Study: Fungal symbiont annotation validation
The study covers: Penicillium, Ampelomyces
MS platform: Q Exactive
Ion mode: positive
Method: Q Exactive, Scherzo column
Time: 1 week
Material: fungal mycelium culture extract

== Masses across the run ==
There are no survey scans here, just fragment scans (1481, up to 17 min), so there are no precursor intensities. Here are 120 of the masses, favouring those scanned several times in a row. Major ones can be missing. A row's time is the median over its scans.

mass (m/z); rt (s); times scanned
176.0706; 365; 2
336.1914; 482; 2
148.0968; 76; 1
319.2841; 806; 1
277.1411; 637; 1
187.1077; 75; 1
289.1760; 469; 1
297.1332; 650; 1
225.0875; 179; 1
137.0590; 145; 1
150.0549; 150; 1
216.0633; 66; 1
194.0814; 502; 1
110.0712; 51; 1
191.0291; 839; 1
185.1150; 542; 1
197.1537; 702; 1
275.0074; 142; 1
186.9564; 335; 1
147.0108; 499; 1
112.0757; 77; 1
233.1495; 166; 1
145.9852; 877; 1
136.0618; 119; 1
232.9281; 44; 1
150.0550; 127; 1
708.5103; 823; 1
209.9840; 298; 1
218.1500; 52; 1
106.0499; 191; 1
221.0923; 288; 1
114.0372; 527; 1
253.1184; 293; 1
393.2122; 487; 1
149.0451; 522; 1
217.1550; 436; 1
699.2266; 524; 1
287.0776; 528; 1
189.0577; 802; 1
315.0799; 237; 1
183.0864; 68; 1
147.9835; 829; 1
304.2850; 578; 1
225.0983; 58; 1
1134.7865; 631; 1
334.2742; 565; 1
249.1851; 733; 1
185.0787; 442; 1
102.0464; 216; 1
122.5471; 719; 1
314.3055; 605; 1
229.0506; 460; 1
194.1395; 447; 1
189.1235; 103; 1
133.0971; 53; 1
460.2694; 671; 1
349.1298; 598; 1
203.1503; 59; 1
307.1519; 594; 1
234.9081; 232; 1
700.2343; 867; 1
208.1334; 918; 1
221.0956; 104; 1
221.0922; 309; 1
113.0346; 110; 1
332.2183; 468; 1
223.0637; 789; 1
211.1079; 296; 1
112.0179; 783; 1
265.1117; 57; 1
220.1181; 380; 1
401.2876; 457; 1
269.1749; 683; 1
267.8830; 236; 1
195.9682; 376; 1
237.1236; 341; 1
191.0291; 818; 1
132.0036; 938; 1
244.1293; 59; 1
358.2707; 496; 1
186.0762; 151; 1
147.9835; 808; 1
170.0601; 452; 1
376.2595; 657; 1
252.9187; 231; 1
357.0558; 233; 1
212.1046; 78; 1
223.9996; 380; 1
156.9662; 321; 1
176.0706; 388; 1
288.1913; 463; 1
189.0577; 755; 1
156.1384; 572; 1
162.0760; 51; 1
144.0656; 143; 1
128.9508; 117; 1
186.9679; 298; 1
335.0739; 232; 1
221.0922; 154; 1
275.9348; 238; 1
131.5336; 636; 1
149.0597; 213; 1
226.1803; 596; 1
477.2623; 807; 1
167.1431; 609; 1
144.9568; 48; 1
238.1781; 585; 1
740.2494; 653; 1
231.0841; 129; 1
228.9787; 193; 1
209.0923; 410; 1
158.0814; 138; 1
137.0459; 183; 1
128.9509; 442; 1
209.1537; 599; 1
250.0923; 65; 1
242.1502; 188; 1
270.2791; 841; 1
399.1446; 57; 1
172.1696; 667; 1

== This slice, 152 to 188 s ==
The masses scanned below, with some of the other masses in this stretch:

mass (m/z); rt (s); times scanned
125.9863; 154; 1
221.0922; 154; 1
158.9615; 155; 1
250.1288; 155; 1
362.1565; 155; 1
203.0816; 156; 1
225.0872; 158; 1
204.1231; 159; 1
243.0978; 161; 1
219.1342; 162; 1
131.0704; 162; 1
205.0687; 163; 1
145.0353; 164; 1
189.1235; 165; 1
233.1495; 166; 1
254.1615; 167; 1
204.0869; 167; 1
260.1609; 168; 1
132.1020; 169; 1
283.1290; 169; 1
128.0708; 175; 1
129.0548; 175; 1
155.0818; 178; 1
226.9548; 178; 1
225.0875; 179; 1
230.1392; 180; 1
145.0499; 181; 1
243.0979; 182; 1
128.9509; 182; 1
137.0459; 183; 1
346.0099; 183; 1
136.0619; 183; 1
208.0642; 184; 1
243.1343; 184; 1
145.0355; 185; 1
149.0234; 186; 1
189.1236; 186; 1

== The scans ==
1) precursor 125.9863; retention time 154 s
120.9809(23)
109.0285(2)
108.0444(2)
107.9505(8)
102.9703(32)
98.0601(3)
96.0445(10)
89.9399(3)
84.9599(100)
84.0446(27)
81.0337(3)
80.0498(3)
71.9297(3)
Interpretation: Reads as calcium adduct ion (CaC3H4NO2+).

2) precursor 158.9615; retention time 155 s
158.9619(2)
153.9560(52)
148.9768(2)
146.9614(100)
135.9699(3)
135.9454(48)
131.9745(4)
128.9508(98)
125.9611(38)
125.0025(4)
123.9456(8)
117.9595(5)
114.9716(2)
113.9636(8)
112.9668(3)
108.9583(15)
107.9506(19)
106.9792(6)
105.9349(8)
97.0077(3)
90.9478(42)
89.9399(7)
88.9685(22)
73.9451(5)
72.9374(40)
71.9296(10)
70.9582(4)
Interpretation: Reads as salt cluster ion.

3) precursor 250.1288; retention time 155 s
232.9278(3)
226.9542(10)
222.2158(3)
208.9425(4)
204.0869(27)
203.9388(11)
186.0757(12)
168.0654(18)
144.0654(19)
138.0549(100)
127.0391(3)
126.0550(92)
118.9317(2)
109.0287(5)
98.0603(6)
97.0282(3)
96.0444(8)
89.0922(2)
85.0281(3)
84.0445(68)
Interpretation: [M+H]+ of C10H19NO6; best candidate, uncertain: CCOC1OC(CO)C(O)C(O)C1NC(C)=O.
Fragment ions: 84.0445: C4H6NO+ | 96.0444: C5H6NO+ | 98.0603: C5H8NO+ | 109.0287: C6H5O2+ | 126.0550: C6H8NO2+ | 138.0549: C7H8NO2+ | 144.0654: C6H10NO3+ | 168.0654: C8H10NO3+ | 186.0757: C8H12NO4+ | 204.0869: C8H14NO5+
Ranked candidates for C10H19NO6 [M+H]+: CCOC1OC(CO)C(O)C(O)C1NC(C)=O, p=0.70 | other, p=0.30

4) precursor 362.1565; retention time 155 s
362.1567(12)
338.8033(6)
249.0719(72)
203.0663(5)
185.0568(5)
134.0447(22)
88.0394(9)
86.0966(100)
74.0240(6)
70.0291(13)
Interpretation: [M+H]+ of C14H23N3O8; a weak lead is Ile-Asp-Asp, CCC(C)C(N)C(=O)NC(CC(=O)O)C(=O)NC(CC(=O)O)C(=O)O or something close to it.
Fragment ions: 70.0291: C3H4NO+ | 74.0240: C2H4NO2+ | 86.0966: C5H12N+ | 88.0394: C3H6NO2+ | 134.0447: C4H8NO4+ | 203.0663: C7H11N2O5+ | 249.0719: C8H13N2O7+ | 362.1567: precursor
Ranked candidates for C14H23N3O8 [M+H]+: Ile-Asp-Asp, CCC(C)C(N)C(=O)NC(CC(=O)O)C(=O)NC(CC(=O)O)C(=O)O, p=0.04 | CC(C)CC(N)C(=O)NC(CC(=O)NC(CC(=O)O)C(=O)O)C(=O)O (in silico), p=0.04 | Leu-Asp-Asp, CC(C)CC(N)C(=O)NC(CC(=O)O)C(=O)NC(CC(=O)O)C(=O)O, p=0.03 | other, p=0.89

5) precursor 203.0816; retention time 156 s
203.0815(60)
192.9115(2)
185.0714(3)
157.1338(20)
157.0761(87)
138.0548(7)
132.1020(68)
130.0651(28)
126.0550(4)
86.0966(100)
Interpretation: The ion is C11H11N2O2+. Another ion of the same compound would help confirm this. Much of the strong signal is not assigned to this ion.

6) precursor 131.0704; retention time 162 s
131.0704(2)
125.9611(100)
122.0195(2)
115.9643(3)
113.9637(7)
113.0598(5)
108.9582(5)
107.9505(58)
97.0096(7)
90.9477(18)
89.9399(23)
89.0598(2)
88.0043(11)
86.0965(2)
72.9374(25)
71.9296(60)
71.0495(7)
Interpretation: Reads as inorganic or metal-containing ion.

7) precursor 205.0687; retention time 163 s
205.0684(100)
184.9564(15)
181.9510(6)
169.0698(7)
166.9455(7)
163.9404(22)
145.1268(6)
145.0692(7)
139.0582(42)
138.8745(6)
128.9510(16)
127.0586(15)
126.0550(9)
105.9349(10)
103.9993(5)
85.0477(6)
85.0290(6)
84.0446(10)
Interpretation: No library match. No confident formula. Low-mass fragments fit 126.0550 C6H8NO2+, 84.0446 C4H6NO+.

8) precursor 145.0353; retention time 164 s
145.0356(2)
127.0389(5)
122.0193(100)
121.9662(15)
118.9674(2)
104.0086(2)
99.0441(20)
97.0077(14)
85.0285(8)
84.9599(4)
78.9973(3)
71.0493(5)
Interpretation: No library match. No confident formula. Low-mass fragments fit 99.0441 C5H7O2+, 85.0285 C4H5O2+, 71.0493 C4H7O+.

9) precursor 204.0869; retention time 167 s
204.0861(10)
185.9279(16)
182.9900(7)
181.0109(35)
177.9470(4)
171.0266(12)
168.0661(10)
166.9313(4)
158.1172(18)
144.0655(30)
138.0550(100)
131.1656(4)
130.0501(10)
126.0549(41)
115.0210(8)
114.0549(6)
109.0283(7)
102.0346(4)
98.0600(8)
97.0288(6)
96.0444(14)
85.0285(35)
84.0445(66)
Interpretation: Likely N-acetylglucosamine, CC(=O)NC1C(O)OC(CO)C(O)C1O or a close isomer (C8H15NO6, [M+H-H2O]+).
Fragment ions: 84.0445: C4H6NO+ | 85.0285: C4H5O2+ | 96.0444: C5H6NO+ | 97.0288: C5H5O2+ | 98.0600: C5H8NO+ | 102.0346: C7H4N+ | 109.0283: C6H5O2+ | 114.0549: C5H8NO2+ | 126.0549: C6H8NO2+ | 130.0501: C5H8NO3+ | 138.0550: C7H8NO2+ | 144.0655: C6H10NO3+ | 168.0661: C8H10NO3+ | 204.0861: precursor
Ranked candidates: N-acetylglucosamine, CC(=O)NC1C(O)OC(CO)C(O)C1O as [M+H-H2O]+, p=0.19 | N-Acetyl-D-Mannosamine, CC(=O)NC(C=O)C(O)C(O)C(O)CO as [M+H-H2O]+, p=0.08 | CC1=NC2C(O1)OC(CO)C(O)C2O as [M+H]+, p=0.05 | CC(=O)NC1C(O)C(O)OC(CO)C1O as [M+H-H2O]+, p=0.03 | other, p=0.65

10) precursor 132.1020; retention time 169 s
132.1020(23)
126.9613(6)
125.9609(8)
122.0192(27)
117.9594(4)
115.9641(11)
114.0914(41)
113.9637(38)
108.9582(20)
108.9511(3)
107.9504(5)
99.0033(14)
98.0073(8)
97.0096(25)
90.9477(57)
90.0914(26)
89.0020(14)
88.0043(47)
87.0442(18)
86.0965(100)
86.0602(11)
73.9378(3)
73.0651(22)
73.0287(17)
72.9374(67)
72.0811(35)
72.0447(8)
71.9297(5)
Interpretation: Likely formula C6H13NO2 ([M+H]+, ion C6H14NO2+). Much of the strong signal is not assigned to this ion.

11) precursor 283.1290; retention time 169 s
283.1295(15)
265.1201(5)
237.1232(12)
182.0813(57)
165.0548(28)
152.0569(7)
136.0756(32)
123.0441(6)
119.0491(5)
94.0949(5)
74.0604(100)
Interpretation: Likely Thr-Tyr, CC(O)C(N)C(=O)NC(Cc1ccc(O)cc1)C(=O)O or a close isomer (C13H18N2O5, [M+H]+). Class: Carboxylic acids and derivatives.
Fragment ions: 74.0604: C3H8NO+ | 119.0491: C8H7O+ | 123.0441: C7H7O2+ | 136.0756: C8H10NO+ | 165.0548: C9H9O3+ | 182.0813: C9H12NO3+ | 237.1232: C12H17N2O3+ | 283.1295: precursor

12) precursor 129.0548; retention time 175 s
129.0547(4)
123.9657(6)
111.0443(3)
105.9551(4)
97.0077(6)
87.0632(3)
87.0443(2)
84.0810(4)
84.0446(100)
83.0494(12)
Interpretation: Ion formula probably C6H9O3+. The call may need more than this one scan. Much of the strong signal is not assigned to this ion.

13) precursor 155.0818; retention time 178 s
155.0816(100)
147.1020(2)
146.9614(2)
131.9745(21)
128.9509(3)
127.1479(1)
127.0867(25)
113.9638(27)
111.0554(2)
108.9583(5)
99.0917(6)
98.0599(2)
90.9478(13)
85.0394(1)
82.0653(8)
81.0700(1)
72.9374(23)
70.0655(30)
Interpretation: Likely Cyclo-prolylglycine, O=C1NCC(=O)N2CCCC12 or a close isomer (C7H10N2O2, [M+H]+).

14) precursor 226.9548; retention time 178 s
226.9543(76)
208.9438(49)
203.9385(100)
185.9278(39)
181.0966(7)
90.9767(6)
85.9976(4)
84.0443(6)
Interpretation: Reads as inorganic or metal-containing ion.

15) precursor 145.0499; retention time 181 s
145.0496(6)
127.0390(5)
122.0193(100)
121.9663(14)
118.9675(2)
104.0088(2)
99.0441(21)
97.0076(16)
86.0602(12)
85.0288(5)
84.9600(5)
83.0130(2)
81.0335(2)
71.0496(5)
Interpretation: The ion is C6H9O4+. Much of the strong signal is not assigned to this ion.

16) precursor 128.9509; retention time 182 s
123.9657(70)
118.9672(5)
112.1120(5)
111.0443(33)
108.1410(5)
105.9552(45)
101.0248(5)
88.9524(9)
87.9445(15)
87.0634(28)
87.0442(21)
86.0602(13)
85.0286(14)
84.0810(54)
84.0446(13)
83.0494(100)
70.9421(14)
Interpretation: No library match. No confident formula.

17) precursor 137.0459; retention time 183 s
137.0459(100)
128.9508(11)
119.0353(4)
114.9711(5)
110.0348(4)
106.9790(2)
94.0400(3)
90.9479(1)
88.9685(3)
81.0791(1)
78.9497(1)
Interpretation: The ion is C5H5N4O+.

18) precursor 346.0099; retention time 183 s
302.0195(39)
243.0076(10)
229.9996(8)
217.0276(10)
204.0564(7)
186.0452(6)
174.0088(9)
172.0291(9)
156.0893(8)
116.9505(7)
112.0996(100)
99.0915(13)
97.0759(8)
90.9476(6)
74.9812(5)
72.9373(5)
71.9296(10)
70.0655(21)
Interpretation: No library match. No confident formula. Neutral losses: CO2 to 302.0195. Low-mass fragments fit 99.0915 C5H11N2+, 97.0759 C5H9N2+, 70.0655 C4H8N+.

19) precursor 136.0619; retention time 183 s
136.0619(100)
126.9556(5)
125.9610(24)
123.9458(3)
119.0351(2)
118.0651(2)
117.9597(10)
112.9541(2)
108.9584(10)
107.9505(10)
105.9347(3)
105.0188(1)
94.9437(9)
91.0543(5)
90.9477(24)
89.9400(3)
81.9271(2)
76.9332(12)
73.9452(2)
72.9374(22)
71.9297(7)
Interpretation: Ion formula probably C5H6N5+.

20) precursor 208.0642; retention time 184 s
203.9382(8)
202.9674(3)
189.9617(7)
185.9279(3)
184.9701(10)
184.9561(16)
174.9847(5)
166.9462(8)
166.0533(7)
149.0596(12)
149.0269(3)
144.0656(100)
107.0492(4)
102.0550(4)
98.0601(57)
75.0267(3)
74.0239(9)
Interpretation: [M+H]+ of C7H13NO4S; best candidate, uncertain: N-Acetylmethionine sulfoxide, CC(=O)NC(CCS(C)=O)C(=O)O.
Fragment ions: 74.0239: C2H4NO2+ | 98.0601: C5H8NO+ | 144.0656: C6H10NO3+ | 166.0533: C5H12NO3S+
Ranked candidates for C7H13NO4S [M+H]+: N-Acetylmethionine sulfoxide, CC(=O)NC(CCS(C)=O)C(=O)O, p=0.53 | other, p=0.47

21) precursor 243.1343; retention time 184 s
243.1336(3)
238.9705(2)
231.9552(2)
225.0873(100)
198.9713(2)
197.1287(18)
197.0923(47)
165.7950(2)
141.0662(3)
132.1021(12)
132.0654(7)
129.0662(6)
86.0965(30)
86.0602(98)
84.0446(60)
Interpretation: Likely formula C11H18N2O4 ([M+H]+, ion C11H19N2O4+).
Fragment ions: 84.0446: C4H6NO+ | 86.0602: C4H8NO+ | 86.0965: C5H12N+ | 129.0662: C5H9N2O2+ | 132.0654: C5H10NO3+ | 132.1021: C6H14NO2+ | 197.0923: C9H13N2O3+ | 197.1287: C10H17N2O2+ | 243.1336: precursor
Ranked candidates for C11H18N2O4 [M+H]+: Pyroglutamylleucine, CC(C)CC(NC(=O)C1CCC(=O)N1)C(=O)O, p=0.10 | other, p=0.90

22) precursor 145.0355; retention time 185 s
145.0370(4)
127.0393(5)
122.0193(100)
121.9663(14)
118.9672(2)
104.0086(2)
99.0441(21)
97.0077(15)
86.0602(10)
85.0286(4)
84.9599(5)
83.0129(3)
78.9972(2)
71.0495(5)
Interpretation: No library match. No confident formula. Low-mass fragments fit 99.0441 C5H7O2+.

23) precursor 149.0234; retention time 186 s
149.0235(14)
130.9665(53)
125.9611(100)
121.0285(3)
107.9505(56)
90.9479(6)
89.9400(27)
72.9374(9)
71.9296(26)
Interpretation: Reads as inorganic or metal-containing ion.

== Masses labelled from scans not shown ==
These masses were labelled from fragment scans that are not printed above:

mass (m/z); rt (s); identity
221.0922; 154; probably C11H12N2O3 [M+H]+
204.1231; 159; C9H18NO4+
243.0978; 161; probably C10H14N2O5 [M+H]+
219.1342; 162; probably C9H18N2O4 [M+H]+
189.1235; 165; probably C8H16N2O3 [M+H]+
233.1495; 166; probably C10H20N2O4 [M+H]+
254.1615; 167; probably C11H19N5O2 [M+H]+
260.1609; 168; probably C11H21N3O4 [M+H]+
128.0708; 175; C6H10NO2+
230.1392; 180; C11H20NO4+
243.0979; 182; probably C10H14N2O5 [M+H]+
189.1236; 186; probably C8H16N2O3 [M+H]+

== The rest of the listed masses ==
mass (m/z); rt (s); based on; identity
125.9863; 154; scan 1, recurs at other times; probably a calcium adduct ion (perhaps background, or a peak's tail)
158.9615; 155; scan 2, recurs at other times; probably a salt cluster ion (perhaps background, or a peak's tail)
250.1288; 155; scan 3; tentatively CCOC1OC(CO)C(O)C(O)C1NC(C)=O, C10H19NO6 [M+H]+
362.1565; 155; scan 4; tentatively Ile-Asp-Asp or an isomer, C14H23N3O8 [M+H]+
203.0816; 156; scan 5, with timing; probably [M+H-H2O]+ of the molecule that gives 221.0922 (C11H12N2O3)
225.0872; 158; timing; probably [M+H-H2O]+ of the molecule that gives 243.0978 (C10H14N2O5)
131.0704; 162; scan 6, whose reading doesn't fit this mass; unknown
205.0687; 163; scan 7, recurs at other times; unknown (perhaps background, or a peak's tail)
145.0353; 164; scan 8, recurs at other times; unknown (perhaps background, or a peak's tail)
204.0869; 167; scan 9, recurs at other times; likely N-acetylglucosamine or an isomer, C8H15NO6 [M+H-H2O]+ (perhaps background, or a peak's tail)
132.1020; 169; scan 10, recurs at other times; probably C6H13NO2 [M+H]+ (the spectrum may be mixed) (perhaps background, or a peak's tail)
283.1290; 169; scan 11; likely Thr-Tyr or an isomer, C13H18N2O5 [M+H]+
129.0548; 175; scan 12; tentatively C6H9O3+ (the spectrum may be mixed)
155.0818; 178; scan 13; likely Cyclo-prolylglycine or an isomer, C7H10N2O2 [M+H]+
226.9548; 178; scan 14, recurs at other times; probably an inorganic or metal-containing ion (perhaps background, or a peak's tail)
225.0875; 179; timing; probably [M+H-H2O]+ of the molecule that gives 243.0979 (C10H14N2O5)
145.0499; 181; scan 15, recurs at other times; probably C6H9O4+ (the spectrum may be mixed) (perhaps background, or a peak's tail)
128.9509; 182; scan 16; unknown
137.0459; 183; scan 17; probably C5H5N4O+
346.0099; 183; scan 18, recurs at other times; unknown (perhaps background, or a peak's tail)
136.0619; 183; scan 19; tentatively C5H6N5+
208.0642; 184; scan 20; tentatively N-Acetylmethionine sulfoxide, C7H13NO4S [M+H]+
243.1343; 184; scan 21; probably C11H18N2O4 [M+H]+
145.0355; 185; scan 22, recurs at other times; unknown (perhaps background, or a peak's tail)
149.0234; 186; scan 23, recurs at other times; probably an inorganic or metal-containing ion (perhaps background, or a peak's tail)

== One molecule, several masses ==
- At 154 s, 2 masses probably come from one molecule, C11H12N2O3: 221.0922 [M+H]+ and 203.0816 [M+H-H2O]+.
- At 161 s, 2 masses probably come from one molecule, C10H14N2O5: 243.0978 [M+H]+ and 225.0872 [M+H-H2O]+.
- At 182 s, 2 masses probably come from one molecule, C10H14N2O5: 243.0979 [M+H]+ and 225.0875 [M+H-H2O]+.